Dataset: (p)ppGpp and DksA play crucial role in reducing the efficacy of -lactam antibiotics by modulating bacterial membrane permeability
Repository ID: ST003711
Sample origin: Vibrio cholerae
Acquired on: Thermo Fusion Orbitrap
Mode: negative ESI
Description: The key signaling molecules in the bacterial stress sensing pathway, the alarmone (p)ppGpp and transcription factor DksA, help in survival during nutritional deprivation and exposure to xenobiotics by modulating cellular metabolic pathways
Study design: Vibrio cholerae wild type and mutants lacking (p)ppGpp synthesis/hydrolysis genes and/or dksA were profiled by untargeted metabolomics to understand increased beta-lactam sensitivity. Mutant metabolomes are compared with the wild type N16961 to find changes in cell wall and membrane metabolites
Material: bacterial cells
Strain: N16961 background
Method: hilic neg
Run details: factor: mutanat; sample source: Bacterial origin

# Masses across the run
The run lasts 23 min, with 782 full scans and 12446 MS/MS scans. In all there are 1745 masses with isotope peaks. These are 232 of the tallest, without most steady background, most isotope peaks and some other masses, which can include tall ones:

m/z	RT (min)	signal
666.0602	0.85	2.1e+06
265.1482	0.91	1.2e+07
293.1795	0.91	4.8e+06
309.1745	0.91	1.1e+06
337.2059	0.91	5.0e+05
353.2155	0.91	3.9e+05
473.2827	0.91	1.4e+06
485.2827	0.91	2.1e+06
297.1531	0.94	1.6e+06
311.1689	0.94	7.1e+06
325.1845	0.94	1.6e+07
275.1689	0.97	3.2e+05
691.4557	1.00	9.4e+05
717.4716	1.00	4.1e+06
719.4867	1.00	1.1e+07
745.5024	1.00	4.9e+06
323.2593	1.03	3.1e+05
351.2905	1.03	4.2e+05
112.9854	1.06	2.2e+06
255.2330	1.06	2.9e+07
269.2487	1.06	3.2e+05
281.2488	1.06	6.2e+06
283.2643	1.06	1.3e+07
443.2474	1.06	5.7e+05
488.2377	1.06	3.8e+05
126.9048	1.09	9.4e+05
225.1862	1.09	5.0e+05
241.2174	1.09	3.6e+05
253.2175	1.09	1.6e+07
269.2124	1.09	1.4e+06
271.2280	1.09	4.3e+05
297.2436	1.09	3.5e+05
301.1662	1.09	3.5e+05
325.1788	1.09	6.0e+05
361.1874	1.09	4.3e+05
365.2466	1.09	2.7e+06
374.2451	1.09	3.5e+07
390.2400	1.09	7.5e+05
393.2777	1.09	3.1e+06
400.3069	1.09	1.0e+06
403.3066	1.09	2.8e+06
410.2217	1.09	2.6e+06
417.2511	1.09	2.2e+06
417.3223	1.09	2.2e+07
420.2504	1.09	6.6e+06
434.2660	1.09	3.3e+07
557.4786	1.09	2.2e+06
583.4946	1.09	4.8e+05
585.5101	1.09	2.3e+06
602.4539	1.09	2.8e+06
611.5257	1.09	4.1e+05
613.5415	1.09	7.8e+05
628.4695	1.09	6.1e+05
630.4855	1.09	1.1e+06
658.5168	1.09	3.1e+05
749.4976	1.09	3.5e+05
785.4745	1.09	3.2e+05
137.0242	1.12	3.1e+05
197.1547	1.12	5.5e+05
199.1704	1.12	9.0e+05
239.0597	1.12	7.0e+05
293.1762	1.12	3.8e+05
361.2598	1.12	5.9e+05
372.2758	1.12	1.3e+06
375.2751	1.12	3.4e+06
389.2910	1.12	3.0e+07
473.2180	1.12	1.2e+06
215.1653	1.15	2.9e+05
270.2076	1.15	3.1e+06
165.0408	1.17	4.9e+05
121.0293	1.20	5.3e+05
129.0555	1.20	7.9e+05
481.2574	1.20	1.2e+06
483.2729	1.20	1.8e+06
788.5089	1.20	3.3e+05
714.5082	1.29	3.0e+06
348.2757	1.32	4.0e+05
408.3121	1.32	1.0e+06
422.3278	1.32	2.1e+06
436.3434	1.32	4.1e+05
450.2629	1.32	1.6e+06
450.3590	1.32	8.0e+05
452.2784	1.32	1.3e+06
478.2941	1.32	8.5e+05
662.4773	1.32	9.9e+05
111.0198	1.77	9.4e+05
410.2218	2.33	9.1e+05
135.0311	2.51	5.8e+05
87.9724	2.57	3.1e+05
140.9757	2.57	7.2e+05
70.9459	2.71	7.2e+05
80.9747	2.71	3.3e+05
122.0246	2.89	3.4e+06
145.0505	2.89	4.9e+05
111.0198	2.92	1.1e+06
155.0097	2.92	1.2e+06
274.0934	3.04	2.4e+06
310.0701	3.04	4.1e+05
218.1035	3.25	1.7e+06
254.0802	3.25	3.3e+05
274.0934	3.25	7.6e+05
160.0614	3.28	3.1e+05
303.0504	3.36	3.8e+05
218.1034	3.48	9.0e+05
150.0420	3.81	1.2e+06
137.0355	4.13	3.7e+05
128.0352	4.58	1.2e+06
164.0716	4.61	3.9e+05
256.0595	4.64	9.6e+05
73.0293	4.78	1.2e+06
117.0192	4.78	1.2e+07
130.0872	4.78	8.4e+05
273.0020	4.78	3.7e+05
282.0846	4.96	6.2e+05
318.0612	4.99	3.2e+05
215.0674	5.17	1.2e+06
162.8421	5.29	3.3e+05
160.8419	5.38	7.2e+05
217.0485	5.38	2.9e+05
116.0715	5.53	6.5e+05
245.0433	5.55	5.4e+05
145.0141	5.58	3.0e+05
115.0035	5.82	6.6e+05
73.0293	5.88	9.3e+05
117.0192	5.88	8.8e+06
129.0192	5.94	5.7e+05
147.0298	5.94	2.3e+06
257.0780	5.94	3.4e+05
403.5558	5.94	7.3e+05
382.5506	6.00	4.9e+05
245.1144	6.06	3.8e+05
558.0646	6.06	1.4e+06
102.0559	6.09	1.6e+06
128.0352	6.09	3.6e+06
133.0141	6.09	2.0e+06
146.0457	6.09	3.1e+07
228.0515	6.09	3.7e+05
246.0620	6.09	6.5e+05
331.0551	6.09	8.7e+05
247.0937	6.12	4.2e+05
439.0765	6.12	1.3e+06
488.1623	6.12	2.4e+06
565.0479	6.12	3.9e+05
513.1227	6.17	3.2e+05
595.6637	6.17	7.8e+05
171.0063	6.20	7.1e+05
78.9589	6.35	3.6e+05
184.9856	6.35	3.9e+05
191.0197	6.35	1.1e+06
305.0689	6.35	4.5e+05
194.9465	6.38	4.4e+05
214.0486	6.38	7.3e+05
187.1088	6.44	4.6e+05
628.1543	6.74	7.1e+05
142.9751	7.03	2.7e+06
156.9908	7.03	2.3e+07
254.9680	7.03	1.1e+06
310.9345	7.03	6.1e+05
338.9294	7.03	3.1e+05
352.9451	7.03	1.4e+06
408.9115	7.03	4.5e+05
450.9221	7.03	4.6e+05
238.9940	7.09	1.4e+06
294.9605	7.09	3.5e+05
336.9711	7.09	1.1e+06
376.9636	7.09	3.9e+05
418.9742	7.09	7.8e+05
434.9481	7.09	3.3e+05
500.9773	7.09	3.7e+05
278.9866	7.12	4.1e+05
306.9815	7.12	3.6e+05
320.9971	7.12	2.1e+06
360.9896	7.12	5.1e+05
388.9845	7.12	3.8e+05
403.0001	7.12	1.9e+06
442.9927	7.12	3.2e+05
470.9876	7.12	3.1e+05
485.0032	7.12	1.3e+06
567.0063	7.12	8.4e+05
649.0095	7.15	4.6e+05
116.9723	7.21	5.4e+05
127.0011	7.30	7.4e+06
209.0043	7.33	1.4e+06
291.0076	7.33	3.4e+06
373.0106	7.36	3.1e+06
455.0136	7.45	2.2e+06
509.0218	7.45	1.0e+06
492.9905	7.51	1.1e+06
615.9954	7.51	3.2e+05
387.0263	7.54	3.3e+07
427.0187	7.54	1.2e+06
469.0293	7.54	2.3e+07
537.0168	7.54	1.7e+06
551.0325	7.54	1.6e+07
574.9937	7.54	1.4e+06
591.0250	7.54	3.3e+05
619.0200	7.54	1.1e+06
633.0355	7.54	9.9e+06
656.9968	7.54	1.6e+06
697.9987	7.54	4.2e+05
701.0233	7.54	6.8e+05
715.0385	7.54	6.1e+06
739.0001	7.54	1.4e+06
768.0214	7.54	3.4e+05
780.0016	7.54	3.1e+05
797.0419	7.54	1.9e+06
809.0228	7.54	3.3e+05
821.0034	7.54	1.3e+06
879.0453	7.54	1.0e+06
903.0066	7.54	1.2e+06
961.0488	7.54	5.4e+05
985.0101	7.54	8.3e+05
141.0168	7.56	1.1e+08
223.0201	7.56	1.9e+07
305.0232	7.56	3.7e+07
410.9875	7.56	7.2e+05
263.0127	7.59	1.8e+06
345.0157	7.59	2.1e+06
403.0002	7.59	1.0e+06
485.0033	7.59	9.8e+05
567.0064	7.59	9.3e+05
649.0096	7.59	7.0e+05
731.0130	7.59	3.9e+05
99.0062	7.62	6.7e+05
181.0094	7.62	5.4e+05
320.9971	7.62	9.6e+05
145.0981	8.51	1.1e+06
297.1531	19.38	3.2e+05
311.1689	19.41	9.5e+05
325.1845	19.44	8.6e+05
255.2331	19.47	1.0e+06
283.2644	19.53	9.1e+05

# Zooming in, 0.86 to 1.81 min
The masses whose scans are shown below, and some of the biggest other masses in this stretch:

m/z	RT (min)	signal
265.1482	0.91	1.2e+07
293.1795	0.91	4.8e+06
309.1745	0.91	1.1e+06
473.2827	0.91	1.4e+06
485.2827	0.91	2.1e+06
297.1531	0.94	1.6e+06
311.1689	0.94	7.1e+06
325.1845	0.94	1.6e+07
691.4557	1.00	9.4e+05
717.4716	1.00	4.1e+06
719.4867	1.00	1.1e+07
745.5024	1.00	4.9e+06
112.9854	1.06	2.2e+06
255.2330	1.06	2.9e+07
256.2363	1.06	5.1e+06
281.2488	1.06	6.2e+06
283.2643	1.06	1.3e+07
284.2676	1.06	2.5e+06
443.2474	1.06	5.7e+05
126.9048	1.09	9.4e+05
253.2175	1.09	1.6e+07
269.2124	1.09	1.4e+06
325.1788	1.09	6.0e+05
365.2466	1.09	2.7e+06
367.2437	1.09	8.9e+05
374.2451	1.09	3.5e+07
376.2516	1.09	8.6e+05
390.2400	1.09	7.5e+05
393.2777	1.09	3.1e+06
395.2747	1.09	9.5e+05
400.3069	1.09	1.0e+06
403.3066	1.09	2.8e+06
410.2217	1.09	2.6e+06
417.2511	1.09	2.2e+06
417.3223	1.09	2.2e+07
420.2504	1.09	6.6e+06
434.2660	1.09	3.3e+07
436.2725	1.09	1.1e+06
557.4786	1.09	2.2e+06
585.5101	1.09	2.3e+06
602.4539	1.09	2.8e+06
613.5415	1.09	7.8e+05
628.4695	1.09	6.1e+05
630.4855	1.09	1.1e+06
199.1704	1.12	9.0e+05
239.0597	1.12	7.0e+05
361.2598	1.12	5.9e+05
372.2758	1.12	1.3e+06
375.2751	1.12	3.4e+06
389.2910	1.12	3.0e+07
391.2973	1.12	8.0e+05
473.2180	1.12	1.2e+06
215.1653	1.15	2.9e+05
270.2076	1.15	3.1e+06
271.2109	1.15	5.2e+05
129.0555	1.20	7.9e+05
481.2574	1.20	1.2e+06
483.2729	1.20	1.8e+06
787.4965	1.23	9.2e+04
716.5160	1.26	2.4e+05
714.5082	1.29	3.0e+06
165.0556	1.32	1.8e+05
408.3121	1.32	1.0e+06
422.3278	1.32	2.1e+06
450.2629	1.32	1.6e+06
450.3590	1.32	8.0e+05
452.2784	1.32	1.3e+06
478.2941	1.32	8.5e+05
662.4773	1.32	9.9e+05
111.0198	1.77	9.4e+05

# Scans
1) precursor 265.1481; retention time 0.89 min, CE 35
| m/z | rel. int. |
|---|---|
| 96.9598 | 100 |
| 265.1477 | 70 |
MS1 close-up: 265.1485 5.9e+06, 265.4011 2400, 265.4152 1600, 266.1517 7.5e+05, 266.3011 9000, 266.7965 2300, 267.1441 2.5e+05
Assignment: [M-H]- of C12H26O4S; probably Dodecyl sulfate, CCCCCCCCCCCCOS(=O)(=O)O or a near isomer.
Peak assignments: 265.1477: C12H25O4S- (precursor); 96.9598: HO4S-

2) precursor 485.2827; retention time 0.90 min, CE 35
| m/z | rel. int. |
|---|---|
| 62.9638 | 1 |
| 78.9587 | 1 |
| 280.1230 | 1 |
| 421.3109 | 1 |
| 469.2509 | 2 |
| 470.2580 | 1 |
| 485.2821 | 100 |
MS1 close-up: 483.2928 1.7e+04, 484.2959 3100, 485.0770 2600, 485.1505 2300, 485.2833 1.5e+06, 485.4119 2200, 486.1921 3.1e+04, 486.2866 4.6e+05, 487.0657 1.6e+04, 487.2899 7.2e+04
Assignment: Tentative composition C29H42O4P-. This scan alone may not settle the call.
Peak assignments: 485.2821: C29H42O4P- (precursor); 470.2580: C28H39O4P-•; 469.2509: C28H38O4P- (CH4 lost); 280.1230: C15H21O3P-•; 78.9587: O3P-
Structure candidates for C29H43O4P [M-H]-, most likely first: CC(C)(C)c1cc2c(c(C(C)(C)C)c1)OP(=O)(O)Oc1c(cc(C(C)(C)C)cc1C(C)(C)C)C2: 0.33; not listed: 0.67

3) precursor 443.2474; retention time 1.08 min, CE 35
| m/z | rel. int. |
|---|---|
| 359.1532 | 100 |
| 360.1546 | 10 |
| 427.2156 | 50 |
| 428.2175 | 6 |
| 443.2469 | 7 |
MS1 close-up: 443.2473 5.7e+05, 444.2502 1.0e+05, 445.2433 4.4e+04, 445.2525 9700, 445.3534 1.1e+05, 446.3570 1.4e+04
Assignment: Formula only (level 4): C23H40O6S, [M-H]-.
Peak assignments: 443.2469: C23H39O6S- (precursor); 427.2156: C22H35O6S- (CH4 lost); 359.1532: C17H27O6S- (C6H12 lost)

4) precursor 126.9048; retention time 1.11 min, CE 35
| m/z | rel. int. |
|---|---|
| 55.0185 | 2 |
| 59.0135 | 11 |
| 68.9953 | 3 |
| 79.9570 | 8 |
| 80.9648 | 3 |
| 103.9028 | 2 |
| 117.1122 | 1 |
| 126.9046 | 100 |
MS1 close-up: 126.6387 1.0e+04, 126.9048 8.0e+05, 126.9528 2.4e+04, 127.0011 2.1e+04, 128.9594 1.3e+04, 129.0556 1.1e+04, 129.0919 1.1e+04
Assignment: Formula: undetermined. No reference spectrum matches.

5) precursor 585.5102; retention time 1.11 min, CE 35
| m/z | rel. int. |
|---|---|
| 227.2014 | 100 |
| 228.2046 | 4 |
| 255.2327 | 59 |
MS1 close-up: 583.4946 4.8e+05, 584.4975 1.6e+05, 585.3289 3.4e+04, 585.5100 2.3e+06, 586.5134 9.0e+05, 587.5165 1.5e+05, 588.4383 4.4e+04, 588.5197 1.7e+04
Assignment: Formula only (level 4): ion C35H69O6-; adduct uncertain.
Peak assignments: 255.2327: C16H31O2-; 227.2014: C14H27O2-

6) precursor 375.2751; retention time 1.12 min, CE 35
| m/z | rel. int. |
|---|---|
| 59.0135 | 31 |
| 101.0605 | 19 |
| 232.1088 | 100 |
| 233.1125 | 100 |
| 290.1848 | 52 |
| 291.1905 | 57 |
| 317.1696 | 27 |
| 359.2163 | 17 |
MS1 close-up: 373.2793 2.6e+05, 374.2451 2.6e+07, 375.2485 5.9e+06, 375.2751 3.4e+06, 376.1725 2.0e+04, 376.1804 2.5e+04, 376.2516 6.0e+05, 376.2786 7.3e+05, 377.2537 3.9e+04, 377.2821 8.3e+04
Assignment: Tentative composition C20H39O6-. This scan alone may not settle the call. The spectrum may be mixed.

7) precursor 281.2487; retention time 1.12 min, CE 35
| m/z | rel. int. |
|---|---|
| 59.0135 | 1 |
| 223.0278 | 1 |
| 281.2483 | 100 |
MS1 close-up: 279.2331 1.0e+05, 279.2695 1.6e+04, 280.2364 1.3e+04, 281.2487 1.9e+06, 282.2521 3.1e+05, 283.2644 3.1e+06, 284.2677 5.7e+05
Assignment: Tentative composition C18H33O2-. Possibly formed in the source.
Peak assignments: 281.2483: C18H33O2- (precursor); 59.0135: C2H3O2-

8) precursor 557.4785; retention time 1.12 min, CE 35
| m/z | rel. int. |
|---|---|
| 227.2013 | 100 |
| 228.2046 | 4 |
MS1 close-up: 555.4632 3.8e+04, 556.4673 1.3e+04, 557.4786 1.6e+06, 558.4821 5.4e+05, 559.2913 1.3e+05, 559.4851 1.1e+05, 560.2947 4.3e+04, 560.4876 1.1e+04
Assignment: Tentative composition C33H65O6-. Another ion of the same compound would help confirm this.
Peak assignments: 227.2013: C14H27O2-

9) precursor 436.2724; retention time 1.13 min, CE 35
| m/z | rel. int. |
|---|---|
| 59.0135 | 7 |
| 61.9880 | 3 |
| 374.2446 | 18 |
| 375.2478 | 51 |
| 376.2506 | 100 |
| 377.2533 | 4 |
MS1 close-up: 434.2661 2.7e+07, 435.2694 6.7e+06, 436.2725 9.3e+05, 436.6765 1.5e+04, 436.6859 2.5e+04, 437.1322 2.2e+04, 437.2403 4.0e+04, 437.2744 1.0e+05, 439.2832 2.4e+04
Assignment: Tentative composition C23H36N3O5-. The selected precursor is its M+2 isotope peak.

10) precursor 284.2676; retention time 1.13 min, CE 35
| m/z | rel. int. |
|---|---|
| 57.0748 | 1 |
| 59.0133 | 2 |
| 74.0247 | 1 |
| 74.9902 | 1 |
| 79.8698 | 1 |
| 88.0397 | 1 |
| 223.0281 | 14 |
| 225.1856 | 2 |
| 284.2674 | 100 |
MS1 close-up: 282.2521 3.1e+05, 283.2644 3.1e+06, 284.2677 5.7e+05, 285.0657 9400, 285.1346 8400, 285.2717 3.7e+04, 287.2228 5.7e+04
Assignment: Tentative composition C18H35O2-. The selected precursor is its M+1 isotope peak.

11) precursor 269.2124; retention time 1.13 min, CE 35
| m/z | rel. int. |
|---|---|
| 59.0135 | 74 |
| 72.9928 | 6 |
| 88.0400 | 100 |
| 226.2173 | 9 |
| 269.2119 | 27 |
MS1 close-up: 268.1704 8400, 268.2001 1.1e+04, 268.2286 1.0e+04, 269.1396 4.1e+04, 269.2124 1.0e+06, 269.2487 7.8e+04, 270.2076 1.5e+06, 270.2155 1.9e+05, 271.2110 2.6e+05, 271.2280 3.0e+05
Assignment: The ion is C16H29O3-.

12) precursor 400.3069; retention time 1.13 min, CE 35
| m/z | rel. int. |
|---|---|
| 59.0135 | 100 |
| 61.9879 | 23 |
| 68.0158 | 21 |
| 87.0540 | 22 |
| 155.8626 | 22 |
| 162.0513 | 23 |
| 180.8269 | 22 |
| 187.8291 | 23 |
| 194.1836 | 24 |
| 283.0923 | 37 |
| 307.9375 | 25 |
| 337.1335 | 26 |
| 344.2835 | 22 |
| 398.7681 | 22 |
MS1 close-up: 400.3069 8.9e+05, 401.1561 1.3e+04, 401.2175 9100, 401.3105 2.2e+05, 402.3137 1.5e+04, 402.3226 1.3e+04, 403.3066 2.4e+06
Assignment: Tentative composition C22H42NO5-. Some main peaks are unassigned, so the spectrum may be mixed.

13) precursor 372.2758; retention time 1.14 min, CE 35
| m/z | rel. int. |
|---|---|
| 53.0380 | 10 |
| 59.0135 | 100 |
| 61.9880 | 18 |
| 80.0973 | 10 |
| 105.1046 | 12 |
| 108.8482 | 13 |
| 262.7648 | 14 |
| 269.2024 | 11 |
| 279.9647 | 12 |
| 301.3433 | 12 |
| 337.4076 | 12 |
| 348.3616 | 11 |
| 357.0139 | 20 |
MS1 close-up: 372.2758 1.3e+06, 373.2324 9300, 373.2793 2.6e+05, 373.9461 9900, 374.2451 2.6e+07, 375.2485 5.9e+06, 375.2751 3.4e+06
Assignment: The ion is C20H38NO5-. This scan alone may not settle the call.

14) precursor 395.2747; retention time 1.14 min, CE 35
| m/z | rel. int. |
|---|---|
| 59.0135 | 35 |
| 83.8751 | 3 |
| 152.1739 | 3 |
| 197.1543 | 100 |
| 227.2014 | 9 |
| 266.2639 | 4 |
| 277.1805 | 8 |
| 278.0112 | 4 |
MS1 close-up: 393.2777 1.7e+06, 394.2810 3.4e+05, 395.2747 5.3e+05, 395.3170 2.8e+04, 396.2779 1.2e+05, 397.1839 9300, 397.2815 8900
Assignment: Formula candidates: C22H39N2O2S-, score 0.10. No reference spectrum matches.

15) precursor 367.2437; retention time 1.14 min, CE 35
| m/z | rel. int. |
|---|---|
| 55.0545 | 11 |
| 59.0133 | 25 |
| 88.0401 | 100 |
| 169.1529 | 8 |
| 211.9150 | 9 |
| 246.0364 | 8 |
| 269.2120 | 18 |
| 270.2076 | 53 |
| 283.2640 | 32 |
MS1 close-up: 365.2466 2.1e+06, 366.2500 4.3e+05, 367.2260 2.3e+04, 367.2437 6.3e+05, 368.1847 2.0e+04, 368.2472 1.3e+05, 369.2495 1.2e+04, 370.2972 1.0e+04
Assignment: Formula: undetermined. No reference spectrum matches.

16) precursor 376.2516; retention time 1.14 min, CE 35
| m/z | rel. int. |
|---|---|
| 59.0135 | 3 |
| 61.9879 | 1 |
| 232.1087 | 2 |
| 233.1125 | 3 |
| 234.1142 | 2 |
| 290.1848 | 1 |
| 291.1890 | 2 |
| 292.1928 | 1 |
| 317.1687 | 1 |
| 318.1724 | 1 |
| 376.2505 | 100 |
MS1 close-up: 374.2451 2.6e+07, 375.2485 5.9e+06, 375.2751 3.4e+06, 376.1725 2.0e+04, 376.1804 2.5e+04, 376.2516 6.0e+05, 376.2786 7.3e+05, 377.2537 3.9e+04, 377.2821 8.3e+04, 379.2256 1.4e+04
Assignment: Tentative composition C21H32N3O3-. The selected precursor is its M+2 isotope peak. The spectrum may be mixed.

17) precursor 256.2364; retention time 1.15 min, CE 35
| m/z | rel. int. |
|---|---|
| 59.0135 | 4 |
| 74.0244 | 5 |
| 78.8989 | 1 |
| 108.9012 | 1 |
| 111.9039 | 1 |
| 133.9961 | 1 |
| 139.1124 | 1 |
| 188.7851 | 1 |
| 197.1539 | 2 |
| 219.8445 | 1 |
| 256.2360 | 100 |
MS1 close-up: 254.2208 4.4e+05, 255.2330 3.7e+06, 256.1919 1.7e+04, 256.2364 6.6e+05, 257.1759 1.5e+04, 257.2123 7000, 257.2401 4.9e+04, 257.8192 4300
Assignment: Tentative composition C16H31O2-. The selected precursor is its M+1 isotope peak.

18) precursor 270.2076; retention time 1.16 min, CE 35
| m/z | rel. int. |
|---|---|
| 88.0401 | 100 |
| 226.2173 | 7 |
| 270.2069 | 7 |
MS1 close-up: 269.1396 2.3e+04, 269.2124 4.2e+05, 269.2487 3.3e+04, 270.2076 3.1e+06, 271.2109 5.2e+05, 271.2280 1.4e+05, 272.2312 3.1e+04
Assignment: [M-H]- of C15H29NO3; probably N-Dodecanoyl-N-methylglycine, CCCCCCCCCCCC(=O)N(C)CC(=O)O or a near isomer.
Peak assignments: 270.2069: C15H28NO3- (precursor); 226.2173: C14H28NO- (CO2 lost); 88.0401: C3H6NO2-

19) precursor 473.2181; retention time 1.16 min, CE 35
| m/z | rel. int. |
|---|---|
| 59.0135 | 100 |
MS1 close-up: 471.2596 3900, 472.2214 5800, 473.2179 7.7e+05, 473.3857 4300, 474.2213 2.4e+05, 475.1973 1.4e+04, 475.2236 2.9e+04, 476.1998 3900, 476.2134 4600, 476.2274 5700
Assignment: Tentative composition C26H33O8-. This scan alone may not settle the call.
Peak assignments: 59.0135: C2H3O2-

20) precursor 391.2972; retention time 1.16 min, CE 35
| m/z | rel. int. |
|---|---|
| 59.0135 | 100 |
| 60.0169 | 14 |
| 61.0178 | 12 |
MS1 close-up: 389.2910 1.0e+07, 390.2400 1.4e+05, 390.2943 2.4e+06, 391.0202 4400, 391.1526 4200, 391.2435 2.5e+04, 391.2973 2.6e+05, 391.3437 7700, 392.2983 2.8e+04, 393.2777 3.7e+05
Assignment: Tentative composition C21H41O6-. The selected precursor is its M+2 isotope peak.

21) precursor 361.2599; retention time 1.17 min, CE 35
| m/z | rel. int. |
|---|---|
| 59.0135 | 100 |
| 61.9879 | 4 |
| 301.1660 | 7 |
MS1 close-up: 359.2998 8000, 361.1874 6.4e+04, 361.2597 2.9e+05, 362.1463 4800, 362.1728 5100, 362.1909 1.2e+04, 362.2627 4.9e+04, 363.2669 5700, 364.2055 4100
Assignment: The ion is C19H37O6-.
Peak assignments: 59.0135: C2H3O2-

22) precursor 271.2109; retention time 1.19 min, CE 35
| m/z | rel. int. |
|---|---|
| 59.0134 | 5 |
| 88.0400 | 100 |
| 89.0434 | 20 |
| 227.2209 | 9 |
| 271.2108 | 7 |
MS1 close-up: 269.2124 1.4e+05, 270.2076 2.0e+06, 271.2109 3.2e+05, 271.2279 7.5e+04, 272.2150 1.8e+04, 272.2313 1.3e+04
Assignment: [M-H]- of C15H29NO3; probably N-Dodecanoyl-N-methylglycine, CCCCCCCCCCCC(=O)N(C)CC(=O)O or a near isomer. Class: Carboxylic acids and derivatives. The selected precursor is its M+1 isotope peak.

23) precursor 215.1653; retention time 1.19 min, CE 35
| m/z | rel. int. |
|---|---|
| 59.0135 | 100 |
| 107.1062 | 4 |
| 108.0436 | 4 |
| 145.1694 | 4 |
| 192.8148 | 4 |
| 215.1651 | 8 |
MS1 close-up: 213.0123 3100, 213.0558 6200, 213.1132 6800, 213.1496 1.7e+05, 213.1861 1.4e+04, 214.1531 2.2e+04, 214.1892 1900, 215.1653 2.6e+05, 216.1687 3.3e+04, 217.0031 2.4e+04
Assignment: Likely formula C12H24O3 ([M-H]-, ion C12H23O3-).
Peak assignments: 215.1651: C12H23O3- (precursor); 59.0135: C2H3O2-
Structure candidates for C12H24O3 [M-H]-, most likely first: 3-hydroxylauric acid, CCCCCCCCCC(O)CC(=O)O: 0.32; not listed: 0.68

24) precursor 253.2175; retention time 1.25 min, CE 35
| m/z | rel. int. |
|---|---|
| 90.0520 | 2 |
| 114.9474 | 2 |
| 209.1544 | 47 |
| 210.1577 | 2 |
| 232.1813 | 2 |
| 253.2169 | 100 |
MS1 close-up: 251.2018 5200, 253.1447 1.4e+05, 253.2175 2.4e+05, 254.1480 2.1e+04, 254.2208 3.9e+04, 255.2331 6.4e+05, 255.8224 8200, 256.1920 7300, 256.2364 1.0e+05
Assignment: The ion is C16H29O2-. Possibly formed in the source.
Peak assignments: 253.2169: C16H29O2- (precursor); 209.1544: C13H21O2- (C3H8 lost)

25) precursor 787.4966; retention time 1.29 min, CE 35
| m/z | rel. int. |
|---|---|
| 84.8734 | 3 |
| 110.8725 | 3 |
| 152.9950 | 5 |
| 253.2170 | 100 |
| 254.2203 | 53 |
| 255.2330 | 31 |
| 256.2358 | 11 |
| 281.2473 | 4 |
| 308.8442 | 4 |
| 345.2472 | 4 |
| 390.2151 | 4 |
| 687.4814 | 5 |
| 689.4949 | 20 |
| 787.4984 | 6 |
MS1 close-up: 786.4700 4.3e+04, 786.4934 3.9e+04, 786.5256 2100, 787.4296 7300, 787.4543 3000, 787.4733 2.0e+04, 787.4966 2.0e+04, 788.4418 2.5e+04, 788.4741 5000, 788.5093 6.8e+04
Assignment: Likely formula C41H74NO11P ([M-H]-, ion C41H73NO11P-). The selected precursor is its M+1 isotope peak. The spectrum may be mixed.

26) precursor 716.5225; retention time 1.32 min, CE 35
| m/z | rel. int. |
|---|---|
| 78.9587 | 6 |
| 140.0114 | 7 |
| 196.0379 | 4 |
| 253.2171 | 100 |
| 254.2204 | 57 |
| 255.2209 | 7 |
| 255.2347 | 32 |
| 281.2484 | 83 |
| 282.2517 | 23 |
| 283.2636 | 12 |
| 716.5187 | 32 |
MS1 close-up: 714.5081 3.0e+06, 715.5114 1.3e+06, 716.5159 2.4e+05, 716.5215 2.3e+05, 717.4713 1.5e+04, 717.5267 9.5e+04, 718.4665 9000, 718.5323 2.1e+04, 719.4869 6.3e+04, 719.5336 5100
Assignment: phosphatidylethanolamine; PE 16:1_18:0; C39H76NO8P; [M-H]-.
Peak assignments: 716.5187: C39H75NO8P- (precursor); 283.2636: C18H35O2-; 281.2484: C18H33O2-; 253.2171: C16H29O2-; 196.0379: C5H11NO5P-; 140.0114: C2H7NO4P-; 78.9587: O3P-

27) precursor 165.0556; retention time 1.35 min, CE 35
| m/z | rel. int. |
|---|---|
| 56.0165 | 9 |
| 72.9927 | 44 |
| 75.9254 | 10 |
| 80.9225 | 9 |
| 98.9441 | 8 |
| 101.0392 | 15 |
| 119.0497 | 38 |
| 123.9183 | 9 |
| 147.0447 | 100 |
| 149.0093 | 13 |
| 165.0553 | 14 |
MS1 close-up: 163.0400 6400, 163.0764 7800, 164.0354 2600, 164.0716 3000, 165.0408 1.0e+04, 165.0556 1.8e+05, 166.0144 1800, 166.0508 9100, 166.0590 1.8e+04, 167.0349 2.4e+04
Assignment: The ion is C9H9O3-.
Peak assignments: 165.0553: C9H9O3- (precursor); 147.0447: C9H7O2- (H2O lost); 119.0497: C8H7O- (CH2O2 lost); 101.0392: C8H5- (CH2O2 + H2O lost); 72.9927: C2HO3- (C7H8 lost)

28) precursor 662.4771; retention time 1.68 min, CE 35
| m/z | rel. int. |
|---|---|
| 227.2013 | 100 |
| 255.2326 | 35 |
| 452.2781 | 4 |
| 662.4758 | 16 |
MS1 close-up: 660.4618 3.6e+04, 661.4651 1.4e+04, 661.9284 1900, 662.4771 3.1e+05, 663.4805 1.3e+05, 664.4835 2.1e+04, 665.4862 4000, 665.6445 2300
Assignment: Level 3: PE 14:0_16:0 | C35H70NO8P | [M-H]-.
Peak assignments: 662.4758: C35H69NO8P- (precursor); 255.2326: C16H31O2-; 227.2013: C14H27O2-

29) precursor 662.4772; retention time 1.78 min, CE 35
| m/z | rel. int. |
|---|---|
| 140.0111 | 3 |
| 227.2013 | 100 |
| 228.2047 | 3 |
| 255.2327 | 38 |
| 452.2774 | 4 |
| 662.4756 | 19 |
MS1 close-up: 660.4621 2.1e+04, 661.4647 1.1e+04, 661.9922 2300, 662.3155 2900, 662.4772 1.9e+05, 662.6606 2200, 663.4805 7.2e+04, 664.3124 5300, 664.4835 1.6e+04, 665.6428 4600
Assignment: [M-H]- of PE 14:0_16:0, C35H70NO8P (rule-based lipid annotation).
Peak assignments: 662.4756: C35H69NO8P- (precursor); 452.2774: C21H43NO7P-; 255.2327: C16H31O2-; 227.2013: C14H27O2-

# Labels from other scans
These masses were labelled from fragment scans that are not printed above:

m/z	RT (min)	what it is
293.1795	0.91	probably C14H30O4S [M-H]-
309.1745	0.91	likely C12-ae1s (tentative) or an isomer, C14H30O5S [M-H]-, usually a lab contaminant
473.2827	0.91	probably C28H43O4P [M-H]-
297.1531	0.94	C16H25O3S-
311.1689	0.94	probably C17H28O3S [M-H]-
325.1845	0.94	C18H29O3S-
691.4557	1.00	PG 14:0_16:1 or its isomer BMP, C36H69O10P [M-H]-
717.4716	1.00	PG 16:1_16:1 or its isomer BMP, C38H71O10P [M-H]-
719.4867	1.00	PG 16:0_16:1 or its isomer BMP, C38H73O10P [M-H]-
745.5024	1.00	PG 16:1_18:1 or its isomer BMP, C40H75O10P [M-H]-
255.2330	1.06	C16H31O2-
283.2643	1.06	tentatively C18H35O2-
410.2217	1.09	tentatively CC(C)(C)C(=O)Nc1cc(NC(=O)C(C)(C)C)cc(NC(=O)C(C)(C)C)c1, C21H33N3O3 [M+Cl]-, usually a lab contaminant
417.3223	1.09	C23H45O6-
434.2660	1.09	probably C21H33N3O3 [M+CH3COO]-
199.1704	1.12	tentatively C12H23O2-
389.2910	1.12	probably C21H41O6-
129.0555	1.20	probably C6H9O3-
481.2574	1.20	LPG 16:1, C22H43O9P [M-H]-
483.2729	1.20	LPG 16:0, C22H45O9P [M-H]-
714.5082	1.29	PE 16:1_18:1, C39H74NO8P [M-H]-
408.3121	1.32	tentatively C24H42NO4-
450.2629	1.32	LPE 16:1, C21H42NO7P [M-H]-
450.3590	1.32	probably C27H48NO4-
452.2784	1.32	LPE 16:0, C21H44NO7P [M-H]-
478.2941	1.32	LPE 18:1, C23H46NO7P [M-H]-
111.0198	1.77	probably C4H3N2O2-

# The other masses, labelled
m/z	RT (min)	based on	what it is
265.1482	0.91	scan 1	likely Dodecyl sulfate or an isomer, C12H26O4S [M-H]-, usually a lab contaminant
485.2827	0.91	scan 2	tentatively C29H42O4P-
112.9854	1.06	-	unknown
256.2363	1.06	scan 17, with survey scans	probably an isotope peak of 255.2330
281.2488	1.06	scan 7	tentatively C18H33O2-
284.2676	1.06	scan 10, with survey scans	probably an isotope peak of 283.2643
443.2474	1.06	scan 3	probably C23H40O6S [M-H]-
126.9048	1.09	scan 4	unknown
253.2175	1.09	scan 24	C16H29O2-
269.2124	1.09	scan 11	probably C16H29O3-
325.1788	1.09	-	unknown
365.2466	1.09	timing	probably [M+Cl]- of the molecule that gives 389.2910 (C19H38O4)
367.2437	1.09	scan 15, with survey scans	probably an isotope peak of 365.2466
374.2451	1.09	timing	probably [M-H]- of the molecule that gives 410.2217 (C21H33N3O3), usually a lab contaminant
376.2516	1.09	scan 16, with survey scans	probably an isotope peak of 374.2451
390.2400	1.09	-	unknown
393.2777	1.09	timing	probably [M+Cl]- of the molecule that gives 417.3223 (C21H42O4)
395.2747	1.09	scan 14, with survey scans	probably an isotope peak of 393.2777
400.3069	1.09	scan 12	tentatively C22H42NO5- (the spectrum may be mixed)
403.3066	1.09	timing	probably [M+HCOO]- of the molecule that gives 417.3223 (C21H42O4)
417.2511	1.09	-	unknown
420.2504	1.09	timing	probably [M+HCOO]- of the molecule that gives 410.2217 (C21H33N3O3), usually a lab contaminant
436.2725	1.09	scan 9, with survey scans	probably an isotope peak of 434.2660
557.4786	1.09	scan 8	tentatively C33H65O6-
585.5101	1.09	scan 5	C35H69O6-
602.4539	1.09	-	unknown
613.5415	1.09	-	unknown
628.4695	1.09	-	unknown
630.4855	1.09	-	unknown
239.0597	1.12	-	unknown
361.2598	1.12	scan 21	C19H37O6-
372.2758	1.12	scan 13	probably C20H38NO5-
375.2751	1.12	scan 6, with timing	probably [M+HCOO]- of the molecule that gives 389.2910 (C19H38O4)
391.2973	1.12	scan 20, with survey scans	probably an isotope peak of 389.2910
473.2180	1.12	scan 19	tentatively C26H33O8-
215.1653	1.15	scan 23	probably C12H24O3 [M-H]-
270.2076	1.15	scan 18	likely N-Dodecanoyl-N-methylglycine or an isomer, C15H29NO3 [M-H]-, usually a lab contaminant
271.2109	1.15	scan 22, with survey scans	probably an isotope peak of 270.2076
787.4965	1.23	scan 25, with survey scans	probably an isotope peak of 786.4934
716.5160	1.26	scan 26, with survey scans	probably an isotope peak of 714.5082, and not the ion that its scan alone suggests
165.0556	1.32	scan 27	C9H9O3-
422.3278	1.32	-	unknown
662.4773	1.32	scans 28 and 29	PE 14:0_16:0, C35H70NO8P [M-H]-

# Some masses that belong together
- At 1.09 min, 3 masses probably come from one molecule, tentatively CC(C)(C)C(=O)Nc1cc(NC(=O)C(C)(C)C)cc(NC(=O)C(C)(C)C)c1 (C21H33N3O3), usually a lab contaminant: 410.2217 [M+Cl]-, 374.2451 [M-H]- and 420.2504 [M+HCOO]-.
- At 1.09 min, 3 masses probably come from one molecule, C21H42O4: 417.3223 [M+CH3COO]-, 403.3066 [M+HCOO]- and 393.2777 [M+Cl]-.
- At 1.12 min, 3 masses probably come from one molecule, C19H38O4: 389.2910 [M+CH3COO]-, 375.2751 [M+HCOO]- and 365.2466 [M+Cl]-.